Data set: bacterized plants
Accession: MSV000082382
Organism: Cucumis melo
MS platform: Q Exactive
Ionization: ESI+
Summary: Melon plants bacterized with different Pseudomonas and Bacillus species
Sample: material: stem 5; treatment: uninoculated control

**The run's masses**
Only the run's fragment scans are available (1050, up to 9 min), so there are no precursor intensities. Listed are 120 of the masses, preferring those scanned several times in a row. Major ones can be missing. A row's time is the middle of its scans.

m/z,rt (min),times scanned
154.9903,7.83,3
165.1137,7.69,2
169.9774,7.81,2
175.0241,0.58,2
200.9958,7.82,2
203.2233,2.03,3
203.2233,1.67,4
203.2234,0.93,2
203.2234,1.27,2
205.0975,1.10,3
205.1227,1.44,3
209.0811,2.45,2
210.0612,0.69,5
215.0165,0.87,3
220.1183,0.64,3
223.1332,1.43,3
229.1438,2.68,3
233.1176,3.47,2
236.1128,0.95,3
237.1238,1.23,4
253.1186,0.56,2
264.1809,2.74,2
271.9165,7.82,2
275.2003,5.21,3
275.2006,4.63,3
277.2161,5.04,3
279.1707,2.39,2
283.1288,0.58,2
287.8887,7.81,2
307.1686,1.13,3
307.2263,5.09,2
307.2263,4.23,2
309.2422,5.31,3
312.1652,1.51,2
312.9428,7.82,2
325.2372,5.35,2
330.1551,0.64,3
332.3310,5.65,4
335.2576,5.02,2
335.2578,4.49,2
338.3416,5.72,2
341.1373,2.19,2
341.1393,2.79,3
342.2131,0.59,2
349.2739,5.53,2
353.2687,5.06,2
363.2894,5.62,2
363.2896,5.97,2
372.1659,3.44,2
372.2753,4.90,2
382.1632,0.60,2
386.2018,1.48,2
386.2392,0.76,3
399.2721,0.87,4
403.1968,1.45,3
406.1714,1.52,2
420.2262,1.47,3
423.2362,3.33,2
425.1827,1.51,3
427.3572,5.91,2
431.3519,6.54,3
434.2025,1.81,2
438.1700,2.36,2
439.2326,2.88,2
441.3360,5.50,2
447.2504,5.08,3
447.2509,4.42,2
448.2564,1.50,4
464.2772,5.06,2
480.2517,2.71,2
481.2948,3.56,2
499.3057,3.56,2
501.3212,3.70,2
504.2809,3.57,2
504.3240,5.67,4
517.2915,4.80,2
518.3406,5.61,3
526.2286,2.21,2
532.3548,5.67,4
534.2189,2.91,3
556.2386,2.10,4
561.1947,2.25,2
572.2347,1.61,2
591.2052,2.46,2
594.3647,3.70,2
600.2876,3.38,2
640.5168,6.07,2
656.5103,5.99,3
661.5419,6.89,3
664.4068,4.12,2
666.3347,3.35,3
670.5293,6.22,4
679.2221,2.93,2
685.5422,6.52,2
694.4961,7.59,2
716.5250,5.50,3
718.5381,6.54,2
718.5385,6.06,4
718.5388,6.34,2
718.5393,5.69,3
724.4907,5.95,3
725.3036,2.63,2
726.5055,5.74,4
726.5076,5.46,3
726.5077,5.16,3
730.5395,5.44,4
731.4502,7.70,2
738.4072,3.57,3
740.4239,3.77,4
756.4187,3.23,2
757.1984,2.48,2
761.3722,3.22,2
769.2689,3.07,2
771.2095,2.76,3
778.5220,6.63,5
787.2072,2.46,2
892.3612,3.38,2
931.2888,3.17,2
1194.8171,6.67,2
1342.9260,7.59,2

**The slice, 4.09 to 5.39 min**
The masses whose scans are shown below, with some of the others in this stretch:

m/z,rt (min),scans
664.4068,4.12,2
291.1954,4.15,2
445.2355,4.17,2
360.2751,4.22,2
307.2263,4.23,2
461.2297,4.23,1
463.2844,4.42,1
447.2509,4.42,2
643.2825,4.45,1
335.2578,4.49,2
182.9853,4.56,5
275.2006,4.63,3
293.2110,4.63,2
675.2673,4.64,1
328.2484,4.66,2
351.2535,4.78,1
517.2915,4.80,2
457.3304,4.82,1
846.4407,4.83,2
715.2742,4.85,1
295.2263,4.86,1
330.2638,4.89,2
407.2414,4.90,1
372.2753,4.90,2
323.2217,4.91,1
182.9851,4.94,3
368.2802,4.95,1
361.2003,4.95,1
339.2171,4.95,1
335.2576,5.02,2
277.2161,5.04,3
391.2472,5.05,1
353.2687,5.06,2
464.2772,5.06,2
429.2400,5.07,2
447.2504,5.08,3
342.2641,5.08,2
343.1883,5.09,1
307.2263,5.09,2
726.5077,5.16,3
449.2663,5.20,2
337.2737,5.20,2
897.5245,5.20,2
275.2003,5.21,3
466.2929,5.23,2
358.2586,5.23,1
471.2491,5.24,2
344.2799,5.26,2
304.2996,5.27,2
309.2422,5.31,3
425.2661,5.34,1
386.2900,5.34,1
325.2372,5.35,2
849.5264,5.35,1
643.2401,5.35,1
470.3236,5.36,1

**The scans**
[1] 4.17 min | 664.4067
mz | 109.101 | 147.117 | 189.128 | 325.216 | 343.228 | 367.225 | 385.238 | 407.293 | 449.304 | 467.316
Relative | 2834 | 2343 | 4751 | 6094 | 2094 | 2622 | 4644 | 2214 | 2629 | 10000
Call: Likely formula C36H54O10 ([M+NH4]+, ion C36H58NO10+). Confidence 0.88.
Assigned peaks: 467.316: C30H43O4+ | 407.293: C28H39O2+ | 385.238: C24H33O4+ | 367.225: C24H31O3+ | 343.228: C22H31O3+ | 325.216: C22H29O2+ | 189.128: C13H17O+ | 147.117: C11H15+ | 109.101: C8H13+
Ranked candidates for C36H54O10 [M+NH4]+: CC(C)=CC1CC(C)(O)C2C(CC3(C)C4CC=C5C(CC(OC6OC(CO)C(O)C(O)C6O)C(=O)C5(C)C)C4(C)C(=O)CC23C)O1 (in silico): 0.12 | none of these: 0.88

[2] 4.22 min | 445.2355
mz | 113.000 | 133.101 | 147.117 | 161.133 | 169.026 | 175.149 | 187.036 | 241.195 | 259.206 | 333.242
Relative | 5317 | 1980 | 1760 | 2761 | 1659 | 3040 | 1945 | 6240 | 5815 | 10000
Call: Likely formula C22H37O7P ([M+H]+, ion C22H38O7P+). Confidence 0.85.
Assigned peaks: 333.242: C21H33O3+ | 259.206: C18H27O+ | 241.195: C18H25+ | 187.036: C4H12O6P+ | 175.149: C13H19+ | 169.026: C4H10O5P+ | 161.133: C12H17+ | 147.117: C11H15+ | 133.101: C10H13+ | 113.000: CH6O4P+
Ranked candidates for C22H37O7P [M+H]+: CCC=CCC=CCC=CCC=CCCCCC(=O)OCC(O)COP(=O)(O)OC (in silico): 0.08 | CCC=CCC=CCC=CCC=CCCCCC(=O)OC(CO)COP(=O)(O)OC (in silico): 0.03 | none of these: 0.89

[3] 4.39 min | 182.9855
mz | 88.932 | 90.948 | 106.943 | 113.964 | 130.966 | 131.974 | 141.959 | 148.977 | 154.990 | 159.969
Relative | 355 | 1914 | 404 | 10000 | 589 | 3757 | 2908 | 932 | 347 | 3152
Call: Likely inorganic or metal-containing ion. Confidence 0.80.

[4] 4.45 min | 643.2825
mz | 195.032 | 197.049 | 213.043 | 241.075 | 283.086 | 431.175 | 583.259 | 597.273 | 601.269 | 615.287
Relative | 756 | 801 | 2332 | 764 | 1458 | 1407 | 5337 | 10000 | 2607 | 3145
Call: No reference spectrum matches. Candidate ion formulas, none certain: C40H39N2O6+ 0.26. Neutral losses: CO to 615.287, C2H2O to 601.269, C2H4O2 to 583.259.

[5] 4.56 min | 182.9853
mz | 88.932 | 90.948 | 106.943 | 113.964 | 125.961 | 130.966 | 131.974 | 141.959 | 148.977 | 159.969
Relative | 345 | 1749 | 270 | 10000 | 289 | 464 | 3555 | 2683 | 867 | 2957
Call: Likely inorganic or metal-containing ion. Confidence 0.80.

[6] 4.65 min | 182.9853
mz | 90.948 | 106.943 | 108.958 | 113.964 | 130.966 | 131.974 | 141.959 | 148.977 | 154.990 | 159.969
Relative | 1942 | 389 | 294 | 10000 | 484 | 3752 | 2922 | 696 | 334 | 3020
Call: Likely inorganic or metal-containing ion. Confidence 0.80.

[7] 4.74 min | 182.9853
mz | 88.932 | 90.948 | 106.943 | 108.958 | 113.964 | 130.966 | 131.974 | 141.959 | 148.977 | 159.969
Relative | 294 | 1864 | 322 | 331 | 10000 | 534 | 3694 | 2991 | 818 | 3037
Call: Likely inorganic or metal-containing ion. Confidence 0.80.

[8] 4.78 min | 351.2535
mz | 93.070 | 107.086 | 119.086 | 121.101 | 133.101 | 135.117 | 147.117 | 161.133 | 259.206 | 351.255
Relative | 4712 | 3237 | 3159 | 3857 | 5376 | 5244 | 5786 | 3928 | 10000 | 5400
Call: Likely formula C21H34O4 ([M+H]+, ion C21H35O4+). Confidence 0.92.
Assigned peaks: 351.255: C21H35O4+ (precursor) | 259.206: C18H27O+ (C3H8O3 lost) | 161.133: C12H17+ | 147.117: C11H15+ | 135.117: C10H15+ | 133.101: C10H13+ | 121.101: C9H13+ | 119.086: C9H11+ | 107.086: C8H11+ | 93.070: C7H9+

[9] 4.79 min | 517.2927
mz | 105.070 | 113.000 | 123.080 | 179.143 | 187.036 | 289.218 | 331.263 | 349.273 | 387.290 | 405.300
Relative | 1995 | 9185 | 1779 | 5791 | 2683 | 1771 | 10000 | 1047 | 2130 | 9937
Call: Ion formula probably C26H46O8P+. Confidence 0.67.
Assigned peaks: 405.300: C25H41O4+ | 387.290: C25H39O3+ | 349.273: C22H37O3+ | 331.263: C22H35O2+ | 289.218: C19H29O2+ | 187.036: C4H12O6P+ | 179.143: C12H19O+ | 123.080: C8H11O+ | 113.000: CH6O4P+ | 105.070: C8H9+

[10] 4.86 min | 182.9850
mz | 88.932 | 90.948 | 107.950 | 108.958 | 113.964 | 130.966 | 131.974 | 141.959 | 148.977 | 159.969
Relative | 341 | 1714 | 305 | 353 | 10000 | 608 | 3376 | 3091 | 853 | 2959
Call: Likely inorganic or metal-containing ion. Confidence 0.80.

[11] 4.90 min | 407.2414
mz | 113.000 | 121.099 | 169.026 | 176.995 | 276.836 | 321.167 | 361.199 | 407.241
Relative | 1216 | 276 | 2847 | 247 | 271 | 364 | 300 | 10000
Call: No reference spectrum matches. Candidate ion formulas, none certain: C21H36NaO6+ 0.14. Neutral losses: C2H6O to 361.199.

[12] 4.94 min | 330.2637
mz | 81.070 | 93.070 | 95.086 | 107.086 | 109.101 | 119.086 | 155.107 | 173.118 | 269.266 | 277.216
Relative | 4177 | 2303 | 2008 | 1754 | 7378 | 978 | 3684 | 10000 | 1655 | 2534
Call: Tentatively the lipid FA 18:2;O2 (C18H32O4, [M+NH4]+). Confidence 0.51.
Assigned peaks: 277.216: C18H29O2+ (2 H2O + NH3 lost) | 173.118: C9H17O3+ | 155.107: C9H15O2+ | 119.086: C9H11+ | 109.101: C8H13+ | 107.086: C8H11+ | 95.086: C7H11+ | 93.070: C7H9+ | 81.070: C6H9+

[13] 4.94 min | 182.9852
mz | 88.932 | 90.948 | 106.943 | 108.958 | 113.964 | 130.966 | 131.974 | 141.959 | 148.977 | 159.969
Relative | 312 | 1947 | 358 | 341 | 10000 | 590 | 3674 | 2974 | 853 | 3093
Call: Likely inorganic or metal-containing ion. Confidence 0.80.

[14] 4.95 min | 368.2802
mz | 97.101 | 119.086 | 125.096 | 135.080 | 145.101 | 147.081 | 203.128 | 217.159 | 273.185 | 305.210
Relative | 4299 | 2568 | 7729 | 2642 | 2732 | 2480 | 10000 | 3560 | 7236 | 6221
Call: Ion formula probably C21H38NO4+. This spectrum alone may not be enough to confirm it. Confidence 0.68.
Assigned peaks: 305.210: C19H29O3+ | 273.185: C18H25O2+ | 203.128: C10H19O4+ | 147.081: C10H11O+ | 145.101: C11H13+ | 135.080: C9H11O+ | 125.096: C8H13O+ | 119.086: C9H11+ | 97.101: C7H13+

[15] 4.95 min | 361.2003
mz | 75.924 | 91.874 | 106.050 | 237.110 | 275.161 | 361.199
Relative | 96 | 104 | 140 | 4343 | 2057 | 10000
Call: Ion formula probably C19H30NaO5+. Confidence 0.67.
Assigned peaks: 361.199: C19H30NaO5+ (precursor) | 275.161: C15H24NaO3+ (C4H6O2 lost) | 237.110: C11H18NaO4+

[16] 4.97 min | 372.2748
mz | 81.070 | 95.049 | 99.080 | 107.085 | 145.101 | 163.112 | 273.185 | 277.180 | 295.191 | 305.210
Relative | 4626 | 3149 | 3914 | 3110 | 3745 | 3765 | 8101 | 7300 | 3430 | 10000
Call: Likely formula C20H34O5 ([M+NH4]+, ion C20H38NO5+). Confidence 0.91.
Assigned peaks: 305.210: C19H29O3+ | 295.191: C17H27O4+ | 277.180: C17H25O3+ | 273.185: C18H25O2+ | 163.112: C11H15O+ | 145.101: C11H13+ | 107.085: C8H11+ | 99.080: C6H11O+ | 95.049: C6H7O+ | 81.070: C6H9+
Ranked candidates for C20H34O5 [M+NH4]+: alprostadil, CCCCCC(O)C=CC1C(O)CC(=O)C1CCCCCCC(=O)O: 0.08 | CCOC(=O)CCCCCCCC(O)C=CC1C(O)CC(=O)C1CC: 0.04 | CC=CCCCCCCCCCC1(OC)C=CC(CC(=O)OC)OO1: 0.04 | none of these: 0.84

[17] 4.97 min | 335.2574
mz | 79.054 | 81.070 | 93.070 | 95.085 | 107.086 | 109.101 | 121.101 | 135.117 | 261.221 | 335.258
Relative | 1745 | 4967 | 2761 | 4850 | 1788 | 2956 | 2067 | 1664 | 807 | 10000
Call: Tentatively the lipid MG 18:3 (C21H36O4, [M+H-H2O]+). Confidence 0.68.
Assigned peaks: 335.258: C21H35O3+ (precursor) | 261.221: C18H29O+ (C3H6O2 lost) | 135.117: C10H15+ | 121.101: C9H13+ | 109.101: C8H13+ | 107.086: C8H11+ | 95.085: C7H11+ | 93.070: C7H9+ | 81.070: C6H9+ | 79.054: C6H7+

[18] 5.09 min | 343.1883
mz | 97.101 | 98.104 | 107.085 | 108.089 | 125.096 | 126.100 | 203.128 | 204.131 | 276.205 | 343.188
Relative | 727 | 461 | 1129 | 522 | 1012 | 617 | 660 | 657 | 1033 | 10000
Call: Ion formula probably C19H28NaO4+. Confidence 0.53.
Assigned peaks: 343.188: C19H28NaO4+ (precursor) | 203.128: C10H19O4+ | 125.096: C8H13O+ | 107.085: C8H11+ | 97.101: C7H13+

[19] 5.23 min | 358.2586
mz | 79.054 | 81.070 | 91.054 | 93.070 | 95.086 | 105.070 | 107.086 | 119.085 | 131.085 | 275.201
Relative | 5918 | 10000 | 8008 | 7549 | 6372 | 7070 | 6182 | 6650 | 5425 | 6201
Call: Likely formula C19H32O5 ([M+NH4]+, ion C19H36NO5+). Confidence 0.87.
Assigned peaks: 275.201: C18H27O2+ | 131.085: C10H11+ | 119.085: C9H11+ | 107.086: C8H11+ | 105.070: C8H9+ | 95.086: C7H11+ | 93.070: C7H9+ | 91.054: C7H7+ | 81.070: C6H9+ | 79.054: C6H7+

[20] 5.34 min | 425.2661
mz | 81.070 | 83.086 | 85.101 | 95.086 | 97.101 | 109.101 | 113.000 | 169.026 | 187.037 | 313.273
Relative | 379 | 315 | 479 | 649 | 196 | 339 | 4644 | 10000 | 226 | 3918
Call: [M+H]+ of C20H41O7P; a weak lead is CCCCCCCCCCCCCCCC(=O)OCC(O)COP(=O)(O)OC or something close to it. Confidence 0.62. Class: Glycerophospholipids.
Assigned peaks: 313.273: C19H37O3+ | 169.026: C4H10O5P+ | 113.000: CH6O4P+ | 95.086: C7H11+ | 85.101: C6H13+

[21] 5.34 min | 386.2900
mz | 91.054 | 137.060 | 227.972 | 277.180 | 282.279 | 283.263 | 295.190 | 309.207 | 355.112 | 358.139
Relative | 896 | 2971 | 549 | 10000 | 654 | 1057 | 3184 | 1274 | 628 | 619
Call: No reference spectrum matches. Candidate ion formulas, none certain: C21H40NO5+ 0.12. Small ions: 91.054 C7H7+.

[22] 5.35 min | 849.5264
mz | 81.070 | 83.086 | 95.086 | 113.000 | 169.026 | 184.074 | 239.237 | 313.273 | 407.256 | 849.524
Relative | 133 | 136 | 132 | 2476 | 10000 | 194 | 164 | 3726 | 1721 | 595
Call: Appears at about the same time as scan 20, and the two masses fit one molecule, C20H41O7P, as [M+H]+ there and [2M+H]+ here. That would make the ion C40H83O14P2+.
Assigned peaks: 849.524: C40H83O14P2+ (precursor) | 407.256: C20H40O6P+ | 313.273: C19H37O3+ | 169.026: C4H10O5P+ | 113.000: CH6O4P+

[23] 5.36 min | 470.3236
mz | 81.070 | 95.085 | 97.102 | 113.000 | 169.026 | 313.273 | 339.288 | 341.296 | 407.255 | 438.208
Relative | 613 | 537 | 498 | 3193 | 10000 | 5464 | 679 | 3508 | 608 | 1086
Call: Likely formula C22H45O7P ([M+NH4]+, ion C22H49NO7P+). Confidence 0.73.
Assigned peaks: 407.255: C20H40O6P+ | 339.288: C21H39O3+ | 313.273: C19H37O3+ | 169.026: C4H10O5P+ | 113.000: CH6O4P+ | 97.102: C7H13+ | 95.085: C7H11+ | 81.070: C6H9+
Ranked candidates for C22H45O7P [M+NH4]+: CCCCCCCCCCCCCCCC(=O)OCC(O)COP(=O)(OC)OCC (in silico): 0.15 | CCCCCCCCCCCCCCCCCC(=O)OCC(O)COP(=O)(O)OC: 0.06 | none of these: 0.79

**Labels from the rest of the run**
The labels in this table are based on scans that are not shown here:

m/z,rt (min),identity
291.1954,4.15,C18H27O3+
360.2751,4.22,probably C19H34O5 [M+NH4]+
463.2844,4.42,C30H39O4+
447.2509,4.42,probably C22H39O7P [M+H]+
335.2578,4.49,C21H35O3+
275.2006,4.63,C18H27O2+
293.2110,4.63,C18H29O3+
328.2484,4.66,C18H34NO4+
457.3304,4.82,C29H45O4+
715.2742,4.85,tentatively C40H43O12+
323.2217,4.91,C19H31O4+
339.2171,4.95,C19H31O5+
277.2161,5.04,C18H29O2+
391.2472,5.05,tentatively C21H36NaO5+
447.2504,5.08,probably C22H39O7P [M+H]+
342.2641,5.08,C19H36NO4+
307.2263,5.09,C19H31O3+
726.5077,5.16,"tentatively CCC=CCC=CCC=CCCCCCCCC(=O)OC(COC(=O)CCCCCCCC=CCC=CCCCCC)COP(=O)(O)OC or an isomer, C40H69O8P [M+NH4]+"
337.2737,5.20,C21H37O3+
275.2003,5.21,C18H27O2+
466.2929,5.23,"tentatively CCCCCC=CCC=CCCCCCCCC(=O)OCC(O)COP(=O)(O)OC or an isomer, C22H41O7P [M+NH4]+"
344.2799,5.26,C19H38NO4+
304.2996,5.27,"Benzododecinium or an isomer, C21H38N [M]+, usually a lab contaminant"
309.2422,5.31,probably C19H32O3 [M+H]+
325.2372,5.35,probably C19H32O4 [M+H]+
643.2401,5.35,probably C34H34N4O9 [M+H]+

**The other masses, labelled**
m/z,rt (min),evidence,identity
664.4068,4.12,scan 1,probably C36H54O10 [M+NH4]+
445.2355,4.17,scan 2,probably C22H37O7P [M+H]+
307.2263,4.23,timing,probably [M+H-2H2O]+ of the molecule that gives 360.2751 (C19H34O5)
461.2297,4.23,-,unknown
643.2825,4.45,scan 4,unknown
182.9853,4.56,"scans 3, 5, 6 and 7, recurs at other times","probably an inorganic or metal-containing ion (perhaps background, or a peak's tail)"
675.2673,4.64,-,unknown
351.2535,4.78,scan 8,probably C21H34O4 [M+H]+
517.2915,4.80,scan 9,tentatively C26H46O8P+
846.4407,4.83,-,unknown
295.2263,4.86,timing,probably [M+H-H2O]+ of the molecule that gives 330.2638 (tentatively FA 18:2;O2)
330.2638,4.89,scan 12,"tentatively FA 18:2;O2, C18H32O4 [M+NH4]+"
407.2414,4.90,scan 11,unknown
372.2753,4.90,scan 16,probably C20H34O5 [M+NH4]+
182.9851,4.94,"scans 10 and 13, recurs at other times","probably an inorganic or metal-containing ion (perhaps background, or a peak's tail)"
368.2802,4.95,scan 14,tentatively C21H38NO4+
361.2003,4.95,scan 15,tentatively C19H30NaO5+
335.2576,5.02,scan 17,"tentatively MG 18:3, C21H36O4 [M+H-H2O]+"
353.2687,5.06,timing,probably [M+H]+ of the molecule that gives 335.2576 (tentatively MG 18:3)
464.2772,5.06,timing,probably [M+NH4]+ of the molecule that gives 447.2504 (C22H39O7P)
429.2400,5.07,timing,probably [M+H-H2O]+ of the molecule that gives 447.2504 (C22H39O7P)
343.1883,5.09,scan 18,tentatively C19H28NaO4+
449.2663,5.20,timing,probably [M+H]+ of the molecule that gives 466.2929 (tentatively CCCCCC=CCC=CCCCCCCCC(=O)OCC(O)COP(=O)(O)OC or an isomer)
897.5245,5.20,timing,probably [2M+H]+ of the molecule that gives 466.2929 (tentatively CCCCCC=CCC=CCCCCCCCC(=O)OCC(O)COP(=O)(O)OC or an isomer)
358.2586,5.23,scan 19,probably C19H32O5 [M+NH4]+
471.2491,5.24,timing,probably [M+Na]+ of the molecule that gives 466.2929 (tentatively CCCCCC=CCC=CCCCCCCCC(=O)OCC(O)COP(=O)(O)OC or an isomer)
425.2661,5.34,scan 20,"tentatively CCCCCCCCCCCCCCCC(=O)OCC(O)COP(=O)(O)OC or an isomer, C20H41O7P [M+H]+"
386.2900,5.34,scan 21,unknown
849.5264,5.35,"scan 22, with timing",probably [2M+H]+ of the molecule that gives 425.2661 (tentatively CCCCCCCCCCCCCCCC(=O)OCC(O)COP(=O)(O)OC or an isomer)
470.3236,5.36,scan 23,probably C22H45O7P [M+NH4]+

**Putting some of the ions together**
- At 4.22 min, 2 masses probably come from one molecule, C19H34O5: 360.2751 [M+NH4]+ and 307.2263 [M+H-2H2O]+.
- At 4.89 min, 2 masses probably come from one molecule, tentatively FA 18:2;O2 (C18H32O4): 330.2638 [M+NH4]+ and 295.2263 [M+H-H2O]+.
- At 5.02 min, 2 masses probably come from one molecule, tentatively MG 18:3 (C21H36O4): 335.2576 [M+H-H2O]+ and 353.2687 [M+H]+.
- At 5.08 min, 3 masses probably come from one molecule, C22H39O7P: 447.2504 [M+H]+, 464.2772 [M+NH4]+ and 429.2400 [M+H-H2O]+.
- At 5.23 min, 4 masses probably come from one molecule, tentatively CCCCCC=CCC=CCCCCCCCC(=O)OCC(O)COP(=O)(O)OC or an isomer (C22H41O7P): 466.2929 [M+NH4]+, 449.2663 [M+H]+, 471.2491 [M+Na]+ and 897.5245 [2M+H]+.
- At 5.34 min, 2 masses probably come from one molecule, tentatively CCCCCCCCCCCCCCCC(=O)OCC(O)COP(=O)(O)OC or an isomer (C20H41O7P): 425.2661 [M+H]+ and 849.5264 [2M+H]+.